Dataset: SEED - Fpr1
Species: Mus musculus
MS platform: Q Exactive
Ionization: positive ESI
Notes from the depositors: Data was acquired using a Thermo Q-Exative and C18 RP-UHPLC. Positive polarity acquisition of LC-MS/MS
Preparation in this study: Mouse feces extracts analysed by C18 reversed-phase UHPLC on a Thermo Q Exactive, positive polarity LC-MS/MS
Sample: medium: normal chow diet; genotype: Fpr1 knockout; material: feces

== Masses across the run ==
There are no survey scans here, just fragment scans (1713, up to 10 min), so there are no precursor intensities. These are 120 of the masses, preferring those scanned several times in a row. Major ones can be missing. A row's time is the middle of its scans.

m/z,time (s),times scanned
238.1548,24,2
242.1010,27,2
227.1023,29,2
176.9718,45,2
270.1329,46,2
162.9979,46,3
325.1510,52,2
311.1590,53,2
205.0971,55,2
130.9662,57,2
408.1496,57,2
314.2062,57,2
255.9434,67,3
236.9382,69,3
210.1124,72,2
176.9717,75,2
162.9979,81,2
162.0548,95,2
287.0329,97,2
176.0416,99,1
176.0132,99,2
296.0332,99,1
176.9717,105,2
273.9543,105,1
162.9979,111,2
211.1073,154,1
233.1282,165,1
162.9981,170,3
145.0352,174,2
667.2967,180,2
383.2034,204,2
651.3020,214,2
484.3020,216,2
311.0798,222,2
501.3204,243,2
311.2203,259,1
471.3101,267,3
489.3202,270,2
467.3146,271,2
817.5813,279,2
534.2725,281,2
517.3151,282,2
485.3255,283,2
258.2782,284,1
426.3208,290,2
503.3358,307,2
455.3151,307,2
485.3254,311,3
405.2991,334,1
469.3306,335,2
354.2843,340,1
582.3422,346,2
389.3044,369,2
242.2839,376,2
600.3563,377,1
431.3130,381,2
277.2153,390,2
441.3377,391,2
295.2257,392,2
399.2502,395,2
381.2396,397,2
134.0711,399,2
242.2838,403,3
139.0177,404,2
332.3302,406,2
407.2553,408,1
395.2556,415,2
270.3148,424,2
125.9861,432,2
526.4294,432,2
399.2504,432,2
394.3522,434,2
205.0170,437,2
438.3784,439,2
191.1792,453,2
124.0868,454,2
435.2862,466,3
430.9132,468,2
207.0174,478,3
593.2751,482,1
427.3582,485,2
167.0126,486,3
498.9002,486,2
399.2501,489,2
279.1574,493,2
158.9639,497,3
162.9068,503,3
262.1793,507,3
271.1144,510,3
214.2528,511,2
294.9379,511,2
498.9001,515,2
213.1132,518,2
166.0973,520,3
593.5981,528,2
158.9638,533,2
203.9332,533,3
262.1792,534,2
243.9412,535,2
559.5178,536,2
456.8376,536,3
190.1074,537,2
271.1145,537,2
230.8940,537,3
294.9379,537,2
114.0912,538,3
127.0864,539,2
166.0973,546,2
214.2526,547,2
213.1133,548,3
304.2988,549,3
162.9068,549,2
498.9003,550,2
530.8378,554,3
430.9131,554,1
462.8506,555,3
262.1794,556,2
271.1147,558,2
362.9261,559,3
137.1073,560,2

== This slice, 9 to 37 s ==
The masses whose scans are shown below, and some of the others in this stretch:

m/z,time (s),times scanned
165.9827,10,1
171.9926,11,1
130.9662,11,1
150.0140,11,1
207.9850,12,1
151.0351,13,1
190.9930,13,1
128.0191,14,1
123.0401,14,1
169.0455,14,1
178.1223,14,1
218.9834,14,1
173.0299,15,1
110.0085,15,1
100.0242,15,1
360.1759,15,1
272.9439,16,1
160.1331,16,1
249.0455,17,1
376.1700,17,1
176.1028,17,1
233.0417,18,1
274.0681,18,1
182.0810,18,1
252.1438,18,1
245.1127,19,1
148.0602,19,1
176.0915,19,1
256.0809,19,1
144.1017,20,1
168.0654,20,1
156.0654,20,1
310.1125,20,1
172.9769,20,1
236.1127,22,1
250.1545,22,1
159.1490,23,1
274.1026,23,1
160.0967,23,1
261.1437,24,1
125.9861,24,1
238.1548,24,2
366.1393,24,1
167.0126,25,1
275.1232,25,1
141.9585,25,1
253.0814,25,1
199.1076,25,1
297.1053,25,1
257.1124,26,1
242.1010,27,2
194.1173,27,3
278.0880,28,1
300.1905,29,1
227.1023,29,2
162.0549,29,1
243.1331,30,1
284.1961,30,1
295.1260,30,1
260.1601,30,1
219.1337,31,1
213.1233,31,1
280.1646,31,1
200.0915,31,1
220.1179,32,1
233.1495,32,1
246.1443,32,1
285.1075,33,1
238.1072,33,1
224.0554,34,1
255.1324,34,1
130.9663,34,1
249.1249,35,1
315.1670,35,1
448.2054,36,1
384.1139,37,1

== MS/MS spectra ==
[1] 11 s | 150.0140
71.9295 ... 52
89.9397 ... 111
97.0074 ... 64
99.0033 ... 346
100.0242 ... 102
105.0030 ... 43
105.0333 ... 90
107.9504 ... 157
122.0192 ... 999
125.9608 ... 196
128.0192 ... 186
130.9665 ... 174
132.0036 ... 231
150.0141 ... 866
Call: Neutral losses: H2O to 132.0036, CO to 122.0192. No confident formula. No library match.

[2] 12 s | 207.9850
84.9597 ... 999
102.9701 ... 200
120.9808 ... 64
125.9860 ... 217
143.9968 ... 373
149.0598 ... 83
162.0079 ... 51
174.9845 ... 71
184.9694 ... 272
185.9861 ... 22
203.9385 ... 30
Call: Reads as inorganic or metal-containing ion. Confidence 0.80.

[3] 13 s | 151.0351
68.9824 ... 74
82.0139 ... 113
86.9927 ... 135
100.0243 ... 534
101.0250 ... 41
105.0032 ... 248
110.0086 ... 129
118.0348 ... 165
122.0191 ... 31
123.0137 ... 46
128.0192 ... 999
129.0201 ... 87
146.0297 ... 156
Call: Probably not a sample metabolite as such: magnesium adduct ion, MgC5H7N2O2+. Confidence 0.79.

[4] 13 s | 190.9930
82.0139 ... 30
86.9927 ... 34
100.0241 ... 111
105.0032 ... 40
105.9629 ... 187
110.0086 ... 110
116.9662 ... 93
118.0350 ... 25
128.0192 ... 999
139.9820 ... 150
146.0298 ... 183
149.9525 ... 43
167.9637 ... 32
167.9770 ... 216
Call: Reads as inorganic or metal-containing ion. This scan alone may not settle the call. Confidence 0.72.

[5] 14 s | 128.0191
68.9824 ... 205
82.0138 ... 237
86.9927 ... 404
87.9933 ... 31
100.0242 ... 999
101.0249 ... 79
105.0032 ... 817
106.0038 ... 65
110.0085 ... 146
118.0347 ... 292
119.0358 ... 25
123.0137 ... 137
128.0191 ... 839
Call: Probably not a sample metabolite as such: magnesium adduct ion, MgC3H6NO3+. Confidence 0.73.

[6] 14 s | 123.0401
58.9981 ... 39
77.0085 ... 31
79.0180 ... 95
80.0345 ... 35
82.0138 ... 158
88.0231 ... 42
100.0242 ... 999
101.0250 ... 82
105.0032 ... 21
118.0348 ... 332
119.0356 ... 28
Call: Probably not a sample metabolite as such: magnesium adduct ion, MgC4H7N2O+. Confidence 0.89.

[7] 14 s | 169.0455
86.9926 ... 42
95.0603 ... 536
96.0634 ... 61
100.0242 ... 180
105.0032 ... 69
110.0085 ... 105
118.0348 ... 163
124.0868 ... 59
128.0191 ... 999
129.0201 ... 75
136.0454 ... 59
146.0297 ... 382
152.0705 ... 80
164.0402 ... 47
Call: Probably not a sample metabolite as such: magnesium adduct ion, MgC5H9N2O3+. Confidence 0.93.

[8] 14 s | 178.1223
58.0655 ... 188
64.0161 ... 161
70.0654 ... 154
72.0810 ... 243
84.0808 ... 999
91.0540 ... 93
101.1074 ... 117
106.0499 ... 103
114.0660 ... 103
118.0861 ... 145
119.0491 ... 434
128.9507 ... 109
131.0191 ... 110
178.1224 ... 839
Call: Ion formula probably C11H16NO+. Confidence 0.71.
Fragment ions: m/z 58.0655 C3H8N+ (C8H8O lost) | m/z 70.0654 C4H8N+ (C7H8O lost) | m/z 72.0810 C4H10N+ (C7H6O lost) | m/z 84.0808 C5H10N+ (C6H6O lost) | m/z 91.0540 C7H7+ (C4H9NO lost) | m/z 119.0491 C8H7O+ (C3H9N lost) | m/z 178.1224 precursor
Ranked candidates for C11H16NO [M]+: trimethyl-(4-methylbenzoyl)azanium, Cc1ccc(C(=O)[N+](C)(C)C)cc1 10% | (2-formylphenyl)methyl-trimethylazanium, C[N+](C)(C)Cc1ccccc1C=O 5% | not listed 85%

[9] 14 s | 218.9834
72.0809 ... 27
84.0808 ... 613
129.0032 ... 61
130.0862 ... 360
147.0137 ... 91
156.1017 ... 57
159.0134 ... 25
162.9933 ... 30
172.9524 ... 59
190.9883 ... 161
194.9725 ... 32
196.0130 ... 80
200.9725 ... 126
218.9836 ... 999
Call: Ion formula probably C7H4N2NaO3S+. This spectrum alone may not be enough to confirm it.

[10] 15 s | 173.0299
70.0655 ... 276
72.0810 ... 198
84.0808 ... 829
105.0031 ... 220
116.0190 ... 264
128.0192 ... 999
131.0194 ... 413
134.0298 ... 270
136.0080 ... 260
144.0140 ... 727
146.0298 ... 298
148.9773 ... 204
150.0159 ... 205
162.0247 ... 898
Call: Reads as inorganic or metal-containing ion. This scan alone may not settle the call. Confidence 0.78.

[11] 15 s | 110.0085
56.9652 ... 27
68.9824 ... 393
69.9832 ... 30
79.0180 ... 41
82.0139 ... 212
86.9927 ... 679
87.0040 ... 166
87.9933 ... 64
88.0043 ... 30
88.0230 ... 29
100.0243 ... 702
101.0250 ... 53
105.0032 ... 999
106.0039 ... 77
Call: Probably not a sample metabolite as such: magnesium adduct ion, MgC3H4NO2+. Confidence 0.96.

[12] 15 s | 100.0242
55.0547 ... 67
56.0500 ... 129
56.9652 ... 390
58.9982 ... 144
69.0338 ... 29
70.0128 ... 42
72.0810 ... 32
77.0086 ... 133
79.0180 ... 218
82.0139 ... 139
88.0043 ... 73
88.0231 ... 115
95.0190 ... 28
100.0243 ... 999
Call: Probably not a sample metabolite as such: magnesium adduct ion, MgC2H6NO2+. Confidence 0.65.

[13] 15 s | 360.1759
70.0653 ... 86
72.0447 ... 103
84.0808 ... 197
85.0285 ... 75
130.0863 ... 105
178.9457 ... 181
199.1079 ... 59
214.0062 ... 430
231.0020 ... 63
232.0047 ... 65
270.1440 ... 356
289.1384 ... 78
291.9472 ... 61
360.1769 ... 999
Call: Ion formula probably C15H26N3O7+. This spectrum alone may not be enough to confirm it. Confidence 0.72.
Fragment ions: m/z 70.0653 C4H8N+ | m/z 72.0447 C3H6NO+ | m/z 84.0808 C5H10N+ | m/z 85.0285 C4H5O2+ | m/z 130.0863 C6H12NO2+ | m/z 199.1079 C9H15N2O3+ (C6H11NO4 lost) | m/z 270.1440 C12H20N3O4+ (C3H6O3 lost) | m/z 289.1384 C12H21N2O6+ (C3H5NO lost) | m/z 360.1769 precursor

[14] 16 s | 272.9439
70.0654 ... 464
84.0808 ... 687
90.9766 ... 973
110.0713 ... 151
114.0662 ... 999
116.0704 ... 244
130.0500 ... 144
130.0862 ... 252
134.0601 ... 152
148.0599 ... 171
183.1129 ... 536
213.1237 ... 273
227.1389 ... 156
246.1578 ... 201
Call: Reads as inorganic or metal-containing ion. This scan alone may not settle the call. Confidence 0.78.

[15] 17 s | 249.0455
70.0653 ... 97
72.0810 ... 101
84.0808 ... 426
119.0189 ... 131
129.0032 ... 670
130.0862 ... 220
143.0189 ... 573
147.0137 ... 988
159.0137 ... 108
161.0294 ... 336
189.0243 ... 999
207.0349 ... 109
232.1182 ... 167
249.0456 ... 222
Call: Neutral losses: C2H2O to 207.0349, C2H4O2 to 189.0243. No confident formula. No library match.

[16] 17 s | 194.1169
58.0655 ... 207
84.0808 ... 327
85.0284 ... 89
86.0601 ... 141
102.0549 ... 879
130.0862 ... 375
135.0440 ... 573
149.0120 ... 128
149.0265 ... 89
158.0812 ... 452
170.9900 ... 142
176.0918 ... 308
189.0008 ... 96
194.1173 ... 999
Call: Ion formula probably C11H16NO2+. Confidence 0.62.
Fragment ions: m/z 58.0655 C3H8N+ (C8H8O2 lost) | m/z 84.0808 C5H10N+ (C6H6O2 lost) | m/z 85.0284 C4H5O2+ (C7H11N lost) | m/z 86.0601 C4H8NO+ (C7H8O lost) | m/z 102.0549 C4H8NO2+ (C7H8 lost) | m/z 130.0862 C6H12NO2+ (C5H4 lost) | m/z 135.0440 C8H7O2+ (C3H9N lost) | m/z 194.1173 precursor

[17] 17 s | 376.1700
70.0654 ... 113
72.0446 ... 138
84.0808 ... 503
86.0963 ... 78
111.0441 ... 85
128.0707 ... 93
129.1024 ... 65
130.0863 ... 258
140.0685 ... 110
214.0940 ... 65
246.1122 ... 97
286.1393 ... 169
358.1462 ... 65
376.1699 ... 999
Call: By mass alone: 130.0863 C6H12NO2+, 129.1024 C6H13N2O+, 128.0707 C6H10NO2+, 111.0441 C6H7O2+, 86.0963 C5H12N+, 84.0808 C5H10N+, 72.0446 C3H6NO+, 70.0654 C4H8N+. Commonly read as 86.0963 (leucine or isoleucine immonium), 84.0808 (lysine or pipecolate immonium), 70.0654 (proline immonium), though other structures fit. Candidate ion formulas, none certain: C15H26N3O8+ 0.38; C19H26N3O3S+ 0.15. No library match.

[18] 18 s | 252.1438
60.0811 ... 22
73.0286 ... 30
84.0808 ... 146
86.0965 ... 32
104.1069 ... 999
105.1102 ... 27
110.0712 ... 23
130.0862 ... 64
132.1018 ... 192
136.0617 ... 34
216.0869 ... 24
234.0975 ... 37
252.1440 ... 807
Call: C10H22NO6+; most likely C10H22NO6 as [M]+. No structure assigned. This scan alone may not settle the call. Confidence 0.74.
Fragment ions: m/z 84.0808 C5H10N+ (C5H12O6 lost) | m/z 104.1069 C5H14NO+ (C5H8O5 lost) | m/z 130.0862 C6H12NO2+ (C4H10O4 lost) | m/z 132.1018 C6H14NO2+ (C4H8O4 lost) | m/z 252.1440 precursor
Ranked candidates for C10H22NO6 [M]+: C[N+](C)(C)CCOC(=O)C(O)C(O)C(O)CO (in silico) 14% | not listed 86%

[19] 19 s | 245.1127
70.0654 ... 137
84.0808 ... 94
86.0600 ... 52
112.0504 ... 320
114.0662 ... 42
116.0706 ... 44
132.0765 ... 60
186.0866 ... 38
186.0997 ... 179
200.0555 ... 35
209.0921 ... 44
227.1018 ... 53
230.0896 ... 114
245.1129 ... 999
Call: C10H17N2O5+; most likely C10H16N2O5 as [M+H]+. No structure assigned. Confidence 0.78. Class: Carboxylic acids and derivatives.
Fragment ions: m/z 70.0654 C4H8N+ (C6H9NO5 lost) | m/z 84.0808 C5H10N+ (C5H7NO5 lost) | m/z 86.0600 C4H8NO+ (C6H9NO4 lost) | m/z 116.0706 C5H10NO2+ (C5H7NO3 lost) | m/z 200.0555 C8H10NO5+ (C2H7N lost) | m/z 209.0921 C10H13N2O3+ (2 H2O lost) | m/z 227.1018 C10H15N2O4+ (H2O lost) | m/z 230.0896 C9H14N2O5+• | m/z 245.1129 precursor
Ranked candidates for C10H16N2O5 [M+H]+: Prolylglutamic acid, O=C(O)CCC(NC(=O)C1CCCN1)C(=O)O 23% | Glu-Pro, NC(CCC(=O)O)C(=O)N1CCCC1C(=O)O 4% | not listed 73%

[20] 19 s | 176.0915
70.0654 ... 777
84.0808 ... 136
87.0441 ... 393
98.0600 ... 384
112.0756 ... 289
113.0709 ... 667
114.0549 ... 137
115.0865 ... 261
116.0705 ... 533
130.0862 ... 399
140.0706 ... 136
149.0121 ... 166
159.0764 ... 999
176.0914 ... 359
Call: C7H14NO4+; most likely C7H13NO4 as [M+H]+. No structure assigned. Confidence 0.97.
Fragment ions: m/z 70.0654 C4H8N+ (C3H6O4 lost) | m/z 84.0808 C5H10N+ (C2H4O4 lost) | m/z 87.0441 C4H7O2+ (C3H7NO2 lost) | m/z 98.0600 C5H8NO+ (C2H6O3 lost) | m/z 112.0756 C6H10NO+ (CH2O2 + H2O lost) | m/z 114.0549 C5H8NO2+ (C2H6O2 lost) | m/z 116.0705 C5H10NO2+ (C2H4O2 lost) | m/z 130.0862 C6H12NO2+ (CH2O2 lost) | m/z 140.0706 C7H10NO2+ (2 H2O lost) | m/z 176.0914 precursor
Ranked candidates for C7H13NO4 [M+H]+: CC(CC(=O)O)NC(C)C(=O)O 24% | Spermidic acid, O=C(O)CCCNCCC(=O)O 11% | not listed 65%

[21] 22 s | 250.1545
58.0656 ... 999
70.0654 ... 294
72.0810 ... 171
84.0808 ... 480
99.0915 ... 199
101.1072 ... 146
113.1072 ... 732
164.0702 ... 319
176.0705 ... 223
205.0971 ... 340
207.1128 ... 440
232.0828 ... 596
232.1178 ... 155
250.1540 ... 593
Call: Ion formula probably C13H20N3O2+. Confidence 0.53.
Fragment ions: m/z 58.0656 C3H8N+ (C10H12N2O2 lost) | m/z 70.0654 C4H8N+ (C9H12N2O2 lost) | m/z 72.0810 C4H10N+ (C9H10N2O2 lost) | m/z 84.0808 C5H10N+ (C8H10N2O2 lost) | m/z 99.0915 C5H11N2+ (C8H9NO2 lost) | m/z 101.1072 C5H13N2+ (C8H7NO2 lost) | m/z 113.1072 C6H13N2+ (C7H7NO2 lost) | m/z 164.0702 C9H10NO2+ (C4H10N2 lost) | m/z 176.0705 C10H10NO2+ (C3H10N2 lost) | m/z 205.0971 C11H13N2O2+ (C2H7N lost) | m/z 207.1128 C11H15N2O2+ (C2H5N lost) | m/z 250.1540 precursor

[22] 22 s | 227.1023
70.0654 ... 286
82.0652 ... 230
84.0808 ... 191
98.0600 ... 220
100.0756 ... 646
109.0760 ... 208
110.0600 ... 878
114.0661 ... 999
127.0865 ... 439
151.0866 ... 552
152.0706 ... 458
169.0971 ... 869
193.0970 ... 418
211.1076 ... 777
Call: Composition C10H15N2O4+; not identified further. Confidence 0.95.
Fragment ions: m/z 70.0654 C4H8N+ (C6H7NO4 lost) | m/z 82.0652 C5H8N+ (C5H7NO4 lost) | m/z 84.0808 C5H10N+ (C5H5NO4 lost) | m/z 98.0600 C5H8NO+ (C5H7NO3 lost) | m/z 100.0756 C5H10NO+ (C5H5NO3 lost) | m/z 109.0760 C6H9N2+ (C4H6O4 lost) | m/z 110.0600 C6H8NO+ (C4H7NO3 lost) | m/z 127.0865 C6H11N2O+ (C4H4O3 lost) | m/z 151.0866 C8H11N2O+ (C2H4O3 lost) | m/z 152.0706 C8H10NO2+ (C2H5NO2 lost) | m/z 169.0971 C8H13N2O2+ (C2H2O2 lost)

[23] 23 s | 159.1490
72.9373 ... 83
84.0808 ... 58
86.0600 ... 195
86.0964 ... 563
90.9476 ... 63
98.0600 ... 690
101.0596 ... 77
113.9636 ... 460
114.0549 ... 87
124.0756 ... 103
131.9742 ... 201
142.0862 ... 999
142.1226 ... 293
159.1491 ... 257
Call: C8H18N2O, seen as [M+H]+; assigned to C3:0 Cadaverine, CCC(=O)NCCCCCN. Some main peaks are unassigned, so the spectrum may be mixed.

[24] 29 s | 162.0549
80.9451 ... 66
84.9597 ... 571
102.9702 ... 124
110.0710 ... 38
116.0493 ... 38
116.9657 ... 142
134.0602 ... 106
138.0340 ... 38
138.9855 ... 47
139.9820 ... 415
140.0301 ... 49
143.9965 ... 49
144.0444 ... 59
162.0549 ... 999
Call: C9H8NO2+; most likely C9H7NO2 as [M+H]+. No structure assigned. Some main peaks are unassigned, so the spectrum may be mixed.

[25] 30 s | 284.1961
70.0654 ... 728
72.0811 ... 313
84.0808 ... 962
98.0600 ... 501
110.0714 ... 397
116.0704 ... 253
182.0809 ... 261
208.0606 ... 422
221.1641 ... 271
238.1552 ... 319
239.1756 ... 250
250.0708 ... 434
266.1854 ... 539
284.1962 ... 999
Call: Ion formula probably C14H26N3O3+. Confidence 0.52.
Fragment ions: m/z 70.0654 C4H8N+ | m/z 72.0811 C4H10N+ | m/z 84.0808 C5H10N+ | m/z 98.0600 C5H8NO+ (C9H18N2O2 lost) | m/z 110.0714 C5H8N3+ (C9H18O3 lost) | m/z 116.0704 C5H10NO2+ (C9H16N2O lost) | m/z 182.0809 C9H12NO3+ (C5H14N2 lost) | m/z 221.1641 C13H21N2O+ (CH5NO2 lost) | m/z 238.1552 C12H20N3O2+ (C2H6O lost) | m/z 239.1756 C13H23N2O2+ (CH3NO lost) | m/z 266.1854 C14H24N3O2+ (H2O lost) | m/z 284.1962 precursor

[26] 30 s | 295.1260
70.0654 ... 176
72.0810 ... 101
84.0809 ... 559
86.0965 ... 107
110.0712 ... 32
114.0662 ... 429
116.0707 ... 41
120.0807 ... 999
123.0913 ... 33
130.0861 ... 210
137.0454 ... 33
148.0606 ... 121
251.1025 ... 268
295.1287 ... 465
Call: Ion formula probably C14H19N2O5+. Confidence 0.63.
Fragment ions: m/z 70.0654 C4H8N+ | m/z 72.0810 C4H10N+ | m/z 84.0809 C5H10N+ | m/z 86.0965 C5H12N+ | m/z 120.0807 C8H10N+ (C6H9NO5 lost) | m/z 130.0861 C6H12NO2+ (C8H7NO3 lost) | m/z 148.0606 C5H10NO4+ (C9H9NO lost) | m/z 251.1025 C12H15N2O4+ (C2H4O lost) | m/z 295.1287 precursor

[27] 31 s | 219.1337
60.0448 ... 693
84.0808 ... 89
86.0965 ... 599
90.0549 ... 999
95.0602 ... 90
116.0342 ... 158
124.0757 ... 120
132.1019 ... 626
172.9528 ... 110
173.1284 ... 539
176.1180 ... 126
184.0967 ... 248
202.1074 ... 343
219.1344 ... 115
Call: [M+H]+ of C9H18N2O4; a weak lead is Serylleucine, CC(C)CC(NC(=O)C(N)CO)C(=O)O or something close to it. Confidence 0.63. Class: Carboxylic acids and derivatives.
Fragment ions: m/z 60.0448 C2H6NO+ (C7H13NO3 lost) | m/z 84.0808 C5H10N+ (C4H9NO4 lost) | m/z 86.0965 C5H12N+ (C4H7NO4 lost) | m/z 90.0549 C3H8NO2+ (C6H11NO2 lost) | m/z 95.0602 C5H7N2+ | m/z 116.0342 C4H6NO3+ (C5H13NO lost) | m/z 124.0757 C7H10NO+ | m/z 132.1019 C6H14NO2+ (C3H5NO2 lost) | m/z 173.1284 C8H17N2O2+ (CH2O2 lost) | m/z 184.0967 C9H14NO3+ (H2O + NH3 lost) | m/z 202.1074 C9H16NO4+ (NH3 lost) | m/z 219.1344 precursor
Ranked candidates for C9H18N2O4 [M+H]+: Serylleucine, CC(C)CC(NC(=O)C(N)CO)C(=O)O 20% | Ser-Ile, CCC(C)C(NC(=O)C(N)CO)C(=O)O 19% | not listed 61%

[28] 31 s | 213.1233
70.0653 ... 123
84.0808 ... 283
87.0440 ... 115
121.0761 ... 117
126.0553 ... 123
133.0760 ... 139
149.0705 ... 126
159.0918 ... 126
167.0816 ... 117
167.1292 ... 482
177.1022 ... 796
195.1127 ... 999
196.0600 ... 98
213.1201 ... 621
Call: Neutral losses: H2O to 195.1127, 2 H2O to 177.1022, 3 H2O to 159.0918, C5H7NO3 to 84.0808. By mass alone: 167.1292 C8H15N4+, 167.0816 C8H11N2O2+, 126.0553 C6H8NO2+, 121.0761 C7H9N2+, 87.0440 C4H7O2+, 84.0808 C5H10N+, 70.0653 C4H8N+. Commonly read as 84.0808 (lysine or pipecolate immonium), though other structures fit. No confident formula. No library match.

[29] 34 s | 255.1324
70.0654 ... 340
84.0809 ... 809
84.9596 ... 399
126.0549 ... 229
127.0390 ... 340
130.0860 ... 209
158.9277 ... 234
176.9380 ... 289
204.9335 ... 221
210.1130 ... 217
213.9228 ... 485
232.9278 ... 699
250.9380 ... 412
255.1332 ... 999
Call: Ion formula probably C12H19N2O4+. This scan alone may not settle the call.

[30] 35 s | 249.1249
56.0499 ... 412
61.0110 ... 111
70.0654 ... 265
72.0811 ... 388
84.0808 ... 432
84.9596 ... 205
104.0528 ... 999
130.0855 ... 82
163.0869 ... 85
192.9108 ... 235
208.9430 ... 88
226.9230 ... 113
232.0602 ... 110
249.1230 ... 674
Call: By mass alone: 84.0808 C5H10N+, 72.0811 C4H10N+, 70.0654 C4H8N+, 56.0499 C3H6N+. Commonly read as 84.0808 (lysine or pipecolate immonium), 70.0654 (proline immonium), though other structures fit. No confident formula. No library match.

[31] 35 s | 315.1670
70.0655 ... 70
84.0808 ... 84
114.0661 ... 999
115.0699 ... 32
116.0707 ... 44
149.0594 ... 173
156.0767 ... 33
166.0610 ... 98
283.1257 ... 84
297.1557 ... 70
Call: C13H23N4O5+; most likely C13H22N4O5 as [M+H]+. No structure assigned. Confidence 0.84.
Fragment ions: m/z 70.0655 C4H8N+ | m/z 84.0808 C5H10N+ | m/z 114.0661 C4H8N3O+ | m/z 149.0594 C9H9O2+ (C4H14N4O3 lost) | m/z 166.0610 C7H8N3O2+ (C6H15NO3 lost) | m/z 297.1557 C13H21N4O4+ (H2O lost)

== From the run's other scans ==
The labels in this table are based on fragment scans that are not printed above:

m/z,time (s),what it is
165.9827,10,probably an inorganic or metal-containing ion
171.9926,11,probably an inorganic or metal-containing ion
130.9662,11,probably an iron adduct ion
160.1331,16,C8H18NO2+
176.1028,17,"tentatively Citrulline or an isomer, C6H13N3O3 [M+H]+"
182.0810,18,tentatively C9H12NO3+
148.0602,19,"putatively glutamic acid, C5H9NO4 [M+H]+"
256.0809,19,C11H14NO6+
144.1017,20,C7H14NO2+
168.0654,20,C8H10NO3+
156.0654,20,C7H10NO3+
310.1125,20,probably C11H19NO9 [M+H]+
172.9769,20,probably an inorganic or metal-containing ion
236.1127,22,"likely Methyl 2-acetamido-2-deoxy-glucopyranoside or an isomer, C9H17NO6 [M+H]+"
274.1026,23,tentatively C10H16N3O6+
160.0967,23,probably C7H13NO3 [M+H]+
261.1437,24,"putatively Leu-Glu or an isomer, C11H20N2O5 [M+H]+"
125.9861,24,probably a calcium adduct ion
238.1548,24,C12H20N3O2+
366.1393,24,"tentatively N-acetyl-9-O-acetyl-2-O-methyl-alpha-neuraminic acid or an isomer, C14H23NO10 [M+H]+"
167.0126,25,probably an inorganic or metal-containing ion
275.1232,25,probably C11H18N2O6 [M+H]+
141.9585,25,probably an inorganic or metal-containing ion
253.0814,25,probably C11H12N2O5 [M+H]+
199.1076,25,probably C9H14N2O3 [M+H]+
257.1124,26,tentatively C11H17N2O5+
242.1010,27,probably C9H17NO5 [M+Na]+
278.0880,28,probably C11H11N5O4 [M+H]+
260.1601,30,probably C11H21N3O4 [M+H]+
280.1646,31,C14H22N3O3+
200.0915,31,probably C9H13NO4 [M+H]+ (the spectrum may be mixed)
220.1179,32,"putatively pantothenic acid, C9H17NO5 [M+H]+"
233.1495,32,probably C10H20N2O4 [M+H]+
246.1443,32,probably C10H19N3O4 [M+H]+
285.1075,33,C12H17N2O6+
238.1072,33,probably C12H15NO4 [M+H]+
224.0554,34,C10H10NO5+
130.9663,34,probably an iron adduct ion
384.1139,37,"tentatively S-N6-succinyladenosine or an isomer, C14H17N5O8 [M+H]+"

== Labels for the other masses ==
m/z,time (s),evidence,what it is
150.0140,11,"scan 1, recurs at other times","no label (perhaps background, or a peak's tail)"
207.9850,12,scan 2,probably an inorganic or metal-containing ion
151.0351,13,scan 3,probably a magnesium adduct ion
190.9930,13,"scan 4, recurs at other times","probably an inorganic or metal-containing ion (perhaps background, or a peak's tail)"
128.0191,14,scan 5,probably a magnesium adduct ion
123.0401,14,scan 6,probably a magnesium adduct ion
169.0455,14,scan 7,probably a magnesium adduct ion
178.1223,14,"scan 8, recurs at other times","tentatively C11H16NO+ (perhaps background, or a peak's tail)"
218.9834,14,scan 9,tentatively C7H4N2NaO3S+
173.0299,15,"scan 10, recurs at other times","probably an inorganic or metal-containing ion (perhaps background, or a peak's tail)"
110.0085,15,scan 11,probably a magnesium adduct ion
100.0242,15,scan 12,probably a magnesium adduct ion
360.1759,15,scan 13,tentatively C15H26N3O7+
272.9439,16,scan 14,probably an inorganic or metal-containing ion
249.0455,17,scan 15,no label
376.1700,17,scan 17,no label
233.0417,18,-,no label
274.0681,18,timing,probably [M+K]+ of the molecule that gives 236.1127 (likely Methyl 2-acetamido-2-deoxy-glucopyranoside or an isomer)
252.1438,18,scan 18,probably C10H22NO6 [M]+
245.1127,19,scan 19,probably C10H16N2O5 [M+H]+
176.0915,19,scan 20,probably C7H13NO4 [M+H]+
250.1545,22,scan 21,tentatively C13H20N3O2+
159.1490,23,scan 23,"likely C3:0 Cadaverine, C8H18N2O [M+H]+ (the spectrum may be mixed)"
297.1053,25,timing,probably [M+Na]+ of the molecule that gives 275.1232 (C11H18N2O6)
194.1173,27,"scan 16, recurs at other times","tentatively C11H16NO2+ (perhaps background, or a peak's tail)"
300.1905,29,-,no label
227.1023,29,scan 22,C10H15N2O4+
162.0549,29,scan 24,probably C9H7NO2 [M+H]+ (the spectrum may be mixed)
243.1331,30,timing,probably [M+H-NH3]+ of the molecule that gives 260.1601 (C11H21N3O4)
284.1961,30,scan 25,tentatively C14H26N3O3+
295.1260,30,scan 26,tentatively C14H19N2O5+
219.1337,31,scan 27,"tentatively Serylleucine or an isomer, C9H18N2O4 [M+H]+"
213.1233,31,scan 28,no label
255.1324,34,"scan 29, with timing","tentatively C12H19N2O4+, though it may just be [M+Na]+ of the molecule that gives 233.1495 (C10H20N2O4)"
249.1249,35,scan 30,no label
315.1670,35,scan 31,probably C13H22N4O5 [M+H]+
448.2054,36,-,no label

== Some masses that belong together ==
- At 22 s, 2 masses probably come from one molecule, likely Methyl 2-acetamido-2-deoxy-glucopyranoside or an isomer (C9H17NO6): 236.1127 [M+H]+ and 274.0681 [M+K]+.
- At 25 s, 2 masses probably come from one molecule, C11H18N2O6: 275.1232 [M+H]+ and 297.1053 [M+Na]+.
- At 30 s, 2 masses probably come from one molecule, C11H21N3O4: 260.1601 [M+H]+ and 243.1331 [M+H-NH3]+.